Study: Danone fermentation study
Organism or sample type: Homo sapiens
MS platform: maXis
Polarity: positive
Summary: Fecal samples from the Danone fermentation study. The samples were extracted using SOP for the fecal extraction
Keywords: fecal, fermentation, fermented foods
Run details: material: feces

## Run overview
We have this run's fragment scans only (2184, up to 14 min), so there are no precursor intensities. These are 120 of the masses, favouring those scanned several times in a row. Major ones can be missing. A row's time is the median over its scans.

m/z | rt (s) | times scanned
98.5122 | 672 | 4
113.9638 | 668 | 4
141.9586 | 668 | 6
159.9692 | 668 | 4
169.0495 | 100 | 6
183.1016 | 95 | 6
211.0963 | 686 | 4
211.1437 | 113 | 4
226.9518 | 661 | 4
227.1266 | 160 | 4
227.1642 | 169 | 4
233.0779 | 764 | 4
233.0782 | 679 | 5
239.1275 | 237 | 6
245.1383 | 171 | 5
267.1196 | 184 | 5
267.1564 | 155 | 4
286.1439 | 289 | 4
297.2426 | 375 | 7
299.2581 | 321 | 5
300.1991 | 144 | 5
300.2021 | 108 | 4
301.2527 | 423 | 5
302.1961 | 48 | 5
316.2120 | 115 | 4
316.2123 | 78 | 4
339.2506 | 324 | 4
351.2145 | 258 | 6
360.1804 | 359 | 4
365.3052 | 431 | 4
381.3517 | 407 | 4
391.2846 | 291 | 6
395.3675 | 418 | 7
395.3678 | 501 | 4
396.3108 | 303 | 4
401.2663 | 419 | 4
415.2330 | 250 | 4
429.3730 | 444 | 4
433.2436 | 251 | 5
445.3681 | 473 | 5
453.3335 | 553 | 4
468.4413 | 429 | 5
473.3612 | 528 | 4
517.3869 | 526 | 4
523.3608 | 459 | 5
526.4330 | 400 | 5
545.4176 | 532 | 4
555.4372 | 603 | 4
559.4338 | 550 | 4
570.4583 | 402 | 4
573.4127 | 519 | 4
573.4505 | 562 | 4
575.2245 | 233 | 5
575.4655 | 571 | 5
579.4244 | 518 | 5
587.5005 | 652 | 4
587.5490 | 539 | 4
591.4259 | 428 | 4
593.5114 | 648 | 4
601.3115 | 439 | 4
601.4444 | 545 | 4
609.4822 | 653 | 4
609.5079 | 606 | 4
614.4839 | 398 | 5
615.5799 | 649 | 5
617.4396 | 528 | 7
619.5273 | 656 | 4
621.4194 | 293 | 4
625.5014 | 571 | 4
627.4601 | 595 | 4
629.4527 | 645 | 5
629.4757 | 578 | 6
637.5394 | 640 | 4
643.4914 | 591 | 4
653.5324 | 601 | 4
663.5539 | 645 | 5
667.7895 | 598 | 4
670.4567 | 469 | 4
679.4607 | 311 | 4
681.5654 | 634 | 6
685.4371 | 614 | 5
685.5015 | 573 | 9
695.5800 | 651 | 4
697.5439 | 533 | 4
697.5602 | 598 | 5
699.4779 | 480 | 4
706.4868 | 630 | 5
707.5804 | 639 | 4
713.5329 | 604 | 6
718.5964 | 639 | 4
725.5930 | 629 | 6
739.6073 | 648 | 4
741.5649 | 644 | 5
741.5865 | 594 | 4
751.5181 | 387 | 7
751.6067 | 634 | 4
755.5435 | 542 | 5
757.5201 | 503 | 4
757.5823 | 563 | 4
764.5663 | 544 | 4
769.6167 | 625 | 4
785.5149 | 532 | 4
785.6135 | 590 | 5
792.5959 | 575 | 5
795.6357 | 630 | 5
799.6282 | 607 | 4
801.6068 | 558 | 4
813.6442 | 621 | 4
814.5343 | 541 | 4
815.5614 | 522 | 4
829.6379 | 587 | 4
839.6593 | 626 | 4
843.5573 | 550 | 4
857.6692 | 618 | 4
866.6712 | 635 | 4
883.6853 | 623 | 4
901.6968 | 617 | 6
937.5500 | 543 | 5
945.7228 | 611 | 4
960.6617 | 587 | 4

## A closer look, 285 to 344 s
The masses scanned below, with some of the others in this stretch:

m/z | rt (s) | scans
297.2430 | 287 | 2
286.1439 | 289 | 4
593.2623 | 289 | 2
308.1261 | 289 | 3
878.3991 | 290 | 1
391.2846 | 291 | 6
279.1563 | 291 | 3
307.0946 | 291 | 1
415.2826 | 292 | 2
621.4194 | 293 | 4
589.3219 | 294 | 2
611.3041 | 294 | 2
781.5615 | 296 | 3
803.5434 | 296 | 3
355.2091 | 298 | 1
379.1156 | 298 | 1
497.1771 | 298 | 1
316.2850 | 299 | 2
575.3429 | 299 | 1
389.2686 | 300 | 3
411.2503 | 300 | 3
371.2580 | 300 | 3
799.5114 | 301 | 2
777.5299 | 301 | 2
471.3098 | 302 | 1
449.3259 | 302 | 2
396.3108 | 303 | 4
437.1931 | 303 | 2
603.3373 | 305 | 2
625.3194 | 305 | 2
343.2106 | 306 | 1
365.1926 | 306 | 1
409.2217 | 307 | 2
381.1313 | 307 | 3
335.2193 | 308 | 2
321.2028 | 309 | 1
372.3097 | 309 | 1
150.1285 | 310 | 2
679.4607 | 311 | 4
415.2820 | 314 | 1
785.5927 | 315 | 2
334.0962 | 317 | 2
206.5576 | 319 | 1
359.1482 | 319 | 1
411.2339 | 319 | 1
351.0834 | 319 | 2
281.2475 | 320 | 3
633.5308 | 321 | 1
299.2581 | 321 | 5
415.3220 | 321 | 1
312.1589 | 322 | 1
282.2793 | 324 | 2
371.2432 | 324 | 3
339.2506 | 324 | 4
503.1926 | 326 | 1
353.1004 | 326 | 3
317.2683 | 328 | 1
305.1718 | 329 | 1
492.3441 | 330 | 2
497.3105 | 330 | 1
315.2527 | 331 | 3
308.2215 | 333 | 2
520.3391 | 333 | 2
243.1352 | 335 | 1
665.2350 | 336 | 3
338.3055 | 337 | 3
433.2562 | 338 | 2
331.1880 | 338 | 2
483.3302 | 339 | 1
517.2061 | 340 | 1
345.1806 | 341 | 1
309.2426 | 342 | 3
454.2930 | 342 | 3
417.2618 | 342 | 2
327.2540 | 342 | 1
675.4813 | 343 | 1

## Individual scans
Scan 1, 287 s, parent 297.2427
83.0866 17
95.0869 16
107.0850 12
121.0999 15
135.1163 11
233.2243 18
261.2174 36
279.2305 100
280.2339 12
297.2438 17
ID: Composition C18H33O3+; not identified further. A better scan would help confirm this.

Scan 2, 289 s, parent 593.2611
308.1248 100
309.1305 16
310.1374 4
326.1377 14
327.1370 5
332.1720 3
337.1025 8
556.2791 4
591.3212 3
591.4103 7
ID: Composition C34H38N2NaO6+; not identified further. A better scan would help confirm this.
Fragment ions: m/z 308.1248 C16H20O6+•; m/z 326.1377 C17H21NNaO4+; m/z 327.1370 C21H20NaO2+

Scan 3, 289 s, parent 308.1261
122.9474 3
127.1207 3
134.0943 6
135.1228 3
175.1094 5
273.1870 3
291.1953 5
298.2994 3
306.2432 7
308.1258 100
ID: Composition C17H19NNaO3+; not identified further. This ion alone may not settle the call.

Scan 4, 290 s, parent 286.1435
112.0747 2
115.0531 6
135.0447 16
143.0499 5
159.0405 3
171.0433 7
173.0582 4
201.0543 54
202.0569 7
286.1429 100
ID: Composition C17H20NO3+; not identified further. A better scan would help confirm this.
Fragment ions: m/z 135.0447 C8H7O2+ (C9H13NO lost); m/z 143.0499 C10H7O+ (C7H13NO2 lost); m/z 171.0433 C11H7O2+ (C6H13NO lost); m/z 201.0543 C12H9O3+ (C5H11N lost); m/z 286.1429 C17H20NO3+ precursor

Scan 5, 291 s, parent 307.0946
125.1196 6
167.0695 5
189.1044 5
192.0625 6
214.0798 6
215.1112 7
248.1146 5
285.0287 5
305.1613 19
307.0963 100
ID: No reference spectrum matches. No formula scored well.

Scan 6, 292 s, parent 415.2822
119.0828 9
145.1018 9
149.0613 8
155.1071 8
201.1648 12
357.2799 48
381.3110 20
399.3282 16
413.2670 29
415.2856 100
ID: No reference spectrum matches. No formula scored well. Small ions: 155.1071 C9H15O2+, 145.1018 C11H13+.

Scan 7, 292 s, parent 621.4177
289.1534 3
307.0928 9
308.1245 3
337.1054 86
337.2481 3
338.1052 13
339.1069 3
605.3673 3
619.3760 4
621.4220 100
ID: Composition C30H62NaO11+; not identified further. This ion alone may not settle the call.

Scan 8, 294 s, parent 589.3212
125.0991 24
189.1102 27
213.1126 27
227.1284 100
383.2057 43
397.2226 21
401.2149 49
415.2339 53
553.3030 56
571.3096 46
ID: Tentative composition C29H49O12+.
Fragment ions: m/z 213.1126 C11H17O4+; m/z 227.1284 C12H19O4+; m/z 383.2057 C20H31O7+; m/z 397.2226 C21H33O7+ (C8H16O5 lost); m/z 415.2339 C21H35O8+ (C8H14O4 lost); m/z 553.3030 C29H45O10+ (2 H2O lost)

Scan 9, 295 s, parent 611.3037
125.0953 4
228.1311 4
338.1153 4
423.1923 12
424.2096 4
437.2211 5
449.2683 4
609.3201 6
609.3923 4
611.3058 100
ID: Composition C29H48NaO12+; not identified further. A better scan would help confirm this.

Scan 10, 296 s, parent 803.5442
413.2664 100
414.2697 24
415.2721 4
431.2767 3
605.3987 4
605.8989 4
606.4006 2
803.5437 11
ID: Composition C48H76NaO8+; not identified further. Likely class: Steroids and steroid derivatives.
Fragment ions: m/z 413.2664 C24H38NaO4+; m/z 803.5437 C48H76NaO8+ precursor

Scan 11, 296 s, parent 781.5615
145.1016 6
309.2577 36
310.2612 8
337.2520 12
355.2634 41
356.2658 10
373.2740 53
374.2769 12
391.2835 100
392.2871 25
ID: Composition C48H77O8+; not identified further. Likely class: Steroids and steroid derivatives.
Fragment ions: m/z 145.1016 C11H13+; m/z 309.2577 C23H33+; m/z 337.2520 C24H33O+; m/z 355.2634 C24H35O2+; m/z 373.2740 C24H37O3+; m/z 391.2835 C24H39O4+

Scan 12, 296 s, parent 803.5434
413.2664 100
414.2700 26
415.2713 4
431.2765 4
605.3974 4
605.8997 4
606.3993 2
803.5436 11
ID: Composition C48H76NaO8+; not identified further. Likely class: Steroids and steroid derivatives.
Fragment ions: m/z 413.2664 C24H38NaO4+; m/z 803.5436 C48H76NaO8+ precursor

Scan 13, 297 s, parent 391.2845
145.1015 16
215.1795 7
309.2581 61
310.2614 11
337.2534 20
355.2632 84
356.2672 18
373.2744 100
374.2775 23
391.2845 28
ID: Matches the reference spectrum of 12-Ketolithocholic acid. Formula C24H38O4, ion [M+H]+, structure CC(CCC(=O)O)C1CCC2C3CCC4CC(O)CCC4(C)C3CC(=O)C12C.
Fragment ions: m/z 145.1015 C11H13+; m/z 215.1795 C16H23+ (C8H16O4 lost); m/z 309.2581 C23H33+; m/z 337.2534 C24H33O+ (3 H2O lost); m/z 355.2632 C24H35O2+ (2 H2O lost); m/z 373.2744 C24H37O3+ (H2O lost); m/z 391.2845 C24H39O4+ precursor

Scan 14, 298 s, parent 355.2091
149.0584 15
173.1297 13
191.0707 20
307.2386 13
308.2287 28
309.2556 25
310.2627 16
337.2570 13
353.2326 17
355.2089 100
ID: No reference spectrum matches. No formula scored well.

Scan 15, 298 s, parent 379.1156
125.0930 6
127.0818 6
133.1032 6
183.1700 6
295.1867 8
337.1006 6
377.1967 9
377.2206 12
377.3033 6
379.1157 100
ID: Tentative composition C20H20NaO6+. A better scan would help confirm this.

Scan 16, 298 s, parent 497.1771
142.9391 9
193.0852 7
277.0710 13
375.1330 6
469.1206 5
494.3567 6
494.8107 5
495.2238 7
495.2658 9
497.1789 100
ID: Tentative composition C25H30NaO9+. A better scan would help confirm this.

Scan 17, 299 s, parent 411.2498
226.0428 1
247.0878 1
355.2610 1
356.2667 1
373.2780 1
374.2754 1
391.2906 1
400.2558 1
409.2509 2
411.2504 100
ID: Tentative composition C24H36NaO4+. A better scan would help confirm this.

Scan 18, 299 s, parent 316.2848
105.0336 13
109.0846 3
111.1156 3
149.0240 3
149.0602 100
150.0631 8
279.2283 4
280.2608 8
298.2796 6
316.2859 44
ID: Tentative composition C18H38NO3+. A better scan would help confirm this.

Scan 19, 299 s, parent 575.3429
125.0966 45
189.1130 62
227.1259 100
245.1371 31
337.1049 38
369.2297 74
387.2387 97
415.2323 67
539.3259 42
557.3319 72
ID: Likely formula C29H50O11 ([M+H]+, ion C29H51O11+).

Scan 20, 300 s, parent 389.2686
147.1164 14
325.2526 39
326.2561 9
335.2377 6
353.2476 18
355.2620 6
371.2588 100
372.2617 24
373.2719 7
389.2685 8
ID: Composition C24H37O4+; not identified further. Likely class: Steroids and steroid derivatives.
Fragment ions: m/z 147.1164 C11H15+; m/z 325.2526 C23H33O+ (CH2O2 + H2O lost); m/z 335.2377 C24H31O+ (3 H2O lost); m/z 353.2476 C24H33O2+ (2 H2O lost); m/z 371.2588 C24H35O3+ (H2O lost); m/z 389.2685 C24H37O4+ precursor

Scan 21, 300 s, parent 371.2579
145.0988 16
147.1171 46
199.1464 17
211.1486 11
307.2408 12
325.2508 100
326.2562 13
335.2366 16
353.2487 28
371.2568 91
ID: Composition C24H35O3+; not identified further.

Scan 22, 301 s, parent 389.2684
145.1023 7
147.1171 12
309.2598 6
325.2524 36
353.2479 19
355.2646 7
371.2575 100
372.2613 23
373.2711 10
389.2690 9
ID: Tentatively 3,12-Diketocholanic acid, CC(CCC(=O)O)C1CCC2C3CCC4CC(=O)CCC4(C)C3CC(=O)C12C or a related isomer (C24H36O4, [M+H]+). Likely class: Steroids and steroid derivatives.
Ranked candidates for C24H36O4 [M+H]+: 3,12-Diketocholanic acid, CC(CCC(=O)O)C1CCC2C3CCC4CC(=O)CCC4(C)C3CC(=O)C12C: 0.17; 7,12-Dioxo-5beta-cholan-24-oic acid, CC(CCC(=O)O)C1CCC2C3C(=O)CC4CCCCC4(C)C3CC(=O)C12C: 0.05; none of these: 0.78
Fragment ions: m/z 145.1023 C11H13+; m/z 147.1171 C11H15+; m/z 325.2524 C23H33O+ (CH2O2 + H2O lost); m/z 353.2479 C24H33O2+ (2 H2O lost); m/z 371.2575 C24H35O3+ (H2O lost); m/z 389.2690 C24H37O4+ precursor

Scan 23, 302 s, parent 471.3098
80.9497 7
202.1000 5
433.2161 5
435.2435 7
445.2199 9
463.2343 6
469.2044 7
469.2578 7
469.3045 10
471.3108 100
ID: Tentative composition C27H44NaO5+. This ion alone may not settle the call.

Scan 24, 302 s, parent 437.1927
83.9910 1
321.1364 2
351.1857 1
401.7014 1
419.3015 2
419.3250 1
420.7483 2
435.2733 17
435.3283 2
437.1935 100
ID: Tentative composition C24H30NaO6+. A better scan would help confirm this.

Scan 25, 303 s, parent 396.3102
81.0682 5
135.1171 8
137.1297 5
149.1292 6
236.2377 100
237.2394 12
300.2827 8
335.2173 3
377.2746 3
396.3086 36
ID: Tentative composition C23H42NO4+.
Fragment ions: m/z 135.1171 C10H15+; m/z 236.2377 C16H30N+ (C7H12O4 lost); m/z 396.3086 C23H42NO4+ precursor

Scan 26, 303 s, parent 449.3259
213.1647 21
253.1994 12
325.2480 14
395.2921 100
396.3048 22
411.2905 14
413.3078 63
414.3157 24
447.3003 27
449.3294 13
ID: Composition C27H45O5+; not identified further.

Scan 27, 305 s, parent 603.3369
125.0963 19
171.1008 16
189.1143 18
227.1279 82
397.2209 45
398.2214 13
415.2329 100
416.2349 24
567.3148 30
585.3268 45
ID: Tentative composition C30H51O12+.
Fragment ions: m/z 125.0963 C8H13O+; m/z 171.1008 C9H15O3+; m/z 227.1279 C12H19O4+; m/z 415.2329 C21H35O8+ (C9H16O4 lost); m/z 567.3148 C30H47O10+ (2 H2O lost); m/z 585.3268 C30H49O11+ (H2O lost)

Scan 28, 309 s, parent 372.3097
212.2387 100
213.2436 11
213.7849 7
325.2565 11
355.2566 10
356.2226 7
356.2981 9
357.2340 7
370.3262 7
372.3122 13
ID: Tentative composition C21H42NO4+. A better scan would help confirm this.

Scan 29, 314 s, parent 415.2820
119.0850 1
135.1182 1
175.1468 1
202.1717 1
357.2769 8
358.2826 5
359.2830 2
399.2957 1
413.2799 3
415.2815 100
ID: Tentatively ChenoDeoxyCholic acid, CC(CCC(=O)O)C1CCC2C3C(O)CC4CC(O)CCC4(C)C3CCC12C or a related isomer (C24H40O4, [M+Na]+).

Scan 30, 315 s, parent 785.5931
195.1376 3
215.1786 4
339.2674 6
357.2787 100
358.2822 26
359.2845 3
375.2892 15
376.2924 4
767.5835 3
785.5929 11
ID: Comes out with scan 29, and the two masses fit one molecule, C24H40O4, as [M+Na]+ there and [2M+H]+ here. That would make the ion C48H81O8+.
Fragment ions: m/z 339.2674 C24H35O+; m/z 357.2787 C24H37O2+; m/z 375.2892 C24H39O3+; m/z 785.5929 C48H81O8+ precursor

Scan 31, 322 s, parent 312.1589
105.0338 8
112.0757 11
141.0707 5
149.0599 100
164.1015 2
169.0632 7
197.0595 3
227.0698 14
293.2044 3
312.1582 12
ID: [M+H]+ of C19H21NO3; best candidate, uncertain: Piperettine, O=C(C=CC=CC=Cc1ccc2c(c1)OCO2)N1CCCCC1. Likely class: Benzodioxoles.
Ranked candidates for C19H21NO3 [M+H]+: Piperettine, O=C(C=CC=CC=Cc1ccc2c(c1)OCO2)N1CCCCC1: 0.64; none of these: 0.36
Fragment ions: m/z 105.0338 C7H5O+; m/z 112.0757 C6H10NO+; m/z 141.0707 C11H9+ (C8H13NO3 lost); m/z 149.0599 C9H9O2+ (C10H13NO lost); m/z 227.0698 C14H11O3+ (C5H11N lost); m/z 312.1582 C19H22NO3+ precursor

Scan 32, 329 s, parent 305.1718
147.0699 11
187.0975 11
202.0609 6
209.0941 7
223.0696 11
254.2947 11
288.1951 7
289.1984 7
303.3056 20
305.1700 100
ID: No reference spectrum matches. No formula scored well.

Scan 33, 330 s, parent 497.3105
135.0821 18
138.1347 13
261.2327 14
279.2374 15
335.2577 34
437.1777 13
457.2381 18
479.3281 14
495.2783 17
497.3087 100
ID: Tentative composition C27H45O8+. A better scan would help confirm this.

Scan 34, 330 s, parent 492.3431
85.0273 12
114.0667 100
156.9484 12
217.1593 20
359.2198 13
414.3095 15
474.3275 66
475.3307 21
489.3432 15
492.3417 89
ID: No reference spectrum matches. No formula scored well. Small ions: 114.0667 C4H8N3O+.

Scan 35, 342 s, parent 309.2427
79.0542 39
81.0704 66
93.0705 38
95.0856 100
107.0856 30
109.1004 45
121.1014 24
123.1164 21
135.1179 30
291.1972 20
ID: Composition C19H33O3+; not identified further.
Fragment ions: m/z 79.0542 C6H7+; m/z 81.0704 C6H9+; m/z 93.0705 C7H9+; m/z 95.0856 C7H11+; m/z 107.0856 C8H11+; m/z 109.1004 C8H13+; m/z 121.1014 C9H13+ (C10H20O3 lost); m/z 123.1164 C9H15+ (C10H18O3 lost); m/z 135.1179 C10H15+ (C9H18O3 lost)

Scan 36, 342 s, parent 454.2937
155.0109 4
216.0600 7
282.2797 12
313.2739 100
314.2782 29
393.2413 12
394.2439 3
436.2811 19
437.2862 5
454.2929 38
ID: [M+H]+ of LPE 16:0, C21H44NO7P (rule-based lipid annotation).
Fragment ions: m/z 155.0109 C3H8O5P+; m/z 282.2797 C18H36NO+ (C3H9O6P lost); m/z 313.2739 C19H37O3+ (C2H8NO4P lost); m/z 393.2413 C19H38O6P+ (C2H7NO lost); m/z 436.2811 C21H43NO6P+ (H2O lost); m/z 454.2929 C21H45NO7P+ precursor

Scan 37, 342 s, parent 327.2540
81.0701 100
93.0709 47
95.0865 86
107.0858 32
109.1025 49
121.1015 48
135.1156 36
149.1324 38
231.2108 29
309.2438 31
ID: Likely formula C19H34O4 ([M+H]+, ion C19H35O4+).
Fragment ions: m/z 81.0701 C6H9+; m/z 93.0709 C7H9+; m/z 95.0865 C7H11+; m/z 107.0858 C8H11+; m/z 121.1015 C9H13+; m/z 149.1324 C11H17+ (C8H18O4 lost); m/z 231.2108 C17H27+; m/z 309.2438 C19H33O3+ (H2O lost)

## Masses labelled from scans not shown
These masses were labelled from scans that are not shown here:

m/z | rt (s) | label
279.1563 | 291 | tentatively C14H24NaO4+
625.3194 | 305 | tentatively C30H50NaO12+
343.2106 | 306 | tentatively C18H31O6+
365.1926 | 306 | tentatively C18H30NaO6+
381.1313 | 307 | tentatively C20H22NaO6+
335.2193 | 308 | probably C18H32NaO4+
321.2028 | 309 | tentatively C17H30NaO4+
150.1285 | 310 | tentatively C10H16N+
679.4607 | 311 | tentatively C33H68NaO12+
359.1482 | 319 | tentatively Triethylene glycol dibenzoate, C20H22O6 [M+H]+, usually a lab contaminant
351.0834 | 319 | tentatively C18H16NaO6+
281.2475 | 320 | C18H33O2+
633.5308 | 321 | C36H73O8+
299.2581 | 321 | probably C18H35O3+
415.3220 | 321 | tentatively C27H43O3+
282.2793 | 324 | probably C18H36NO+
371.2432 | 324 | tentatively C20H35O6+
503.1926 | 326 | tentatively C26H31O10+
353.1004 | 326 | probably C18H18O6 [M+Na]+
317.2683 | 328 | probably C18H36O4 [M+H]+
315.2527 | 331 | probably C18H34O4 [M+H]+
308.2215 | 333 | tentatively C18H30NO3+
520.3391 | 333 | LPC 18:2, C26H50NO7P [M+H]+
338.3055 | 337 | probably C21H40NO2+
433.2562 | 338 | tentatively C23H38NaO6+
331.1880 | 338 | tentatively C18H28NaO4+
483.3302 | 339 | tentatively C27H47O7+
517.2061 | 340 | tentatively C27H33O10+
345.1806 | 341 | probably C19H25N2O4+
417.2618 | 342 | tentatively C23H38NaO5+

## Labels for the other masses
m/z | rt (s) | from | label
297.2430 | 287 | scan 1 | probably C18H33O3+
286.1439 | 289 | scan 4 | probably C17H20NO3+
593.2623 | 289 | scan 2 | probably C34H38N2NaO6+
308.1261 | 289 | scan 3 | probably C17H19NNaO3+
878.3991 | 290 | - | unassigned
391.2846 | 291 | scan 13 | putatively 12-Ketolithocholic acid, C24H38O4 [M+H]+
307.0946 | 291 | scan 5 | unassigned
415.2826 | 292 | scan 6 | unassigned
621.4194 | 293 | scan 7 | probably C30H62NaO11+
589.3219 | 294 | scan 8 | tentatively C29H49O12+
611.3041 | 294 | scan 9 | probably C29H48NaO12+
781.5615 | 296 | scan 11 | C48H77O8+
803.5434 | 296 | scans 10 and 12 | C48H76NaO8+
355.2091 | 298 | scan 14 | unassigned
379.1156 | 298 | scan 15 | tentatively C20H20NaO6+
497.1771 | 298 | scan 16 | tentatively C25H30NaO9+
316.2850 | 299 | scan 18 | tentatively C18H38NO3+
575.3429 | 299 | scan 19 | probably C29H50O11 [M+H]+
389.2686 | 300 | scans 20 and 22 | tentatively 3,12-Diketocholanic acid or an isomer, C24H36O4 [M+H]+
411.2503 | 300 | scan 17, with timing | probably [M+Na]+ of the molecule that gives 389.2686 (tentatively 3,12-Diketocholanic acid or an isomer)
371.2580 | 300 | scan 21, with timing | probably [M+H-H2O]+ of the molecule that gives 389.2686 (tentatively 3,12-Diketocholanic acid or an isomer)
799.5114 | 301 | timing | probably [2M+Na]+ of the molecule that gives 389.2686 (tentatively 3,12-Diketocholanic acid or an isomer)
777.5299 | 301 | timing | probably [2M+H]+ of the molecule that gives 389.2686 (tentatively 3,12-Diketocholanic acid or an isomer)
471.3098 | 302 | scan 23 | tentatively C27H44NaO5+
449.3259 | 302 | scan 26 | probably C27H45O5+
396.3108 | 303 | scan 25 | tentatively C23H42NO4+
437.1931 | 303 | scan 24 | tentatively C24H30NaO6+
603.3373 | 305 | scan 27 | tentatively C30H51O12+
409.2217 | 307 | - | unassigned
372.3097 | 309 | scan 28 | tentatively C21H42NO4+
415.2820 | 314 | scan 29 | tentatively ChenoDeoxyCholic acid or an isomer, C24H40O4 [M+Na]+
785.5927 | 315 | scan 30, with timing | probably [2M+H]+ of the molecule that gives 415.2820 (tentatively ChenoDeoxyCholic acid or an isomer)
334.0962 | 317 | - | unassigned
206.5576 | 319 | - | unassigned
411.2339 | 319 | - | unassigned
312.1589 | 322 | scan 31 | tentatively Piperettine, C19H21NO3 [M+H]+
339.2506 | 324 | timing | probably [M+Na]+ of the molecule that gives 317.2683 (C18H36O4)
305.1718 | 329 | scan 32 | unassigned
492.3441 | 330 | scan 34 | unassigned
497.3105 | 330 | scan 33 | tentatively C27H45O8+
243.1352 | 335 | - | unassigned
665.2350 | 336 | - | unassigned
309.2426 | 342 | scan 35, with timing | probably [M+H-H2O]+ of the molecule that gives 327.2540 (C19H34O4)
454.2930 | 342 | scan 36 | LPE 16:0, C21H44NO7P [M+H]+
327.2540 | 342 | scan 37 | probably C19H34O4 [M+H]+
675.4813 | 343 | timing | probably [2M+Na]+ of the molecule that gives 327.2540 (C19H34O4)

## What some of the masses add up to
- At 300 s, 5 masses probably come from one molecule, tentatively 3,12-Diketocholanic acid or an isomer (C24H36O4): 389.2686 [M+H]+, 411.2503 [M+Na]+, 371.2580 [M+H-H2O]+, 777.5299 [2M+H]+ and 799.5114 [2M+Na]+.
- At 314 s, 2 masses probably come from one molecule, tentatively ChenoDeoxyCholic acid or an isomer (C24H40O4): 415.2820 [M+Na]+ and 785.5927 [2M+H]+.
- At 328 s, 2 masses probably come from one molecule, C18H36O4: 317.2683 [M+H]+ and 339.2506 [M+Na]+.
- At 342 s, 3 masses probably come from one molecule, C19H34O4: 327.2540 [M+H]+, 309.2426 [M+H-H2O]+ and 675.4813 [2M+Na]+.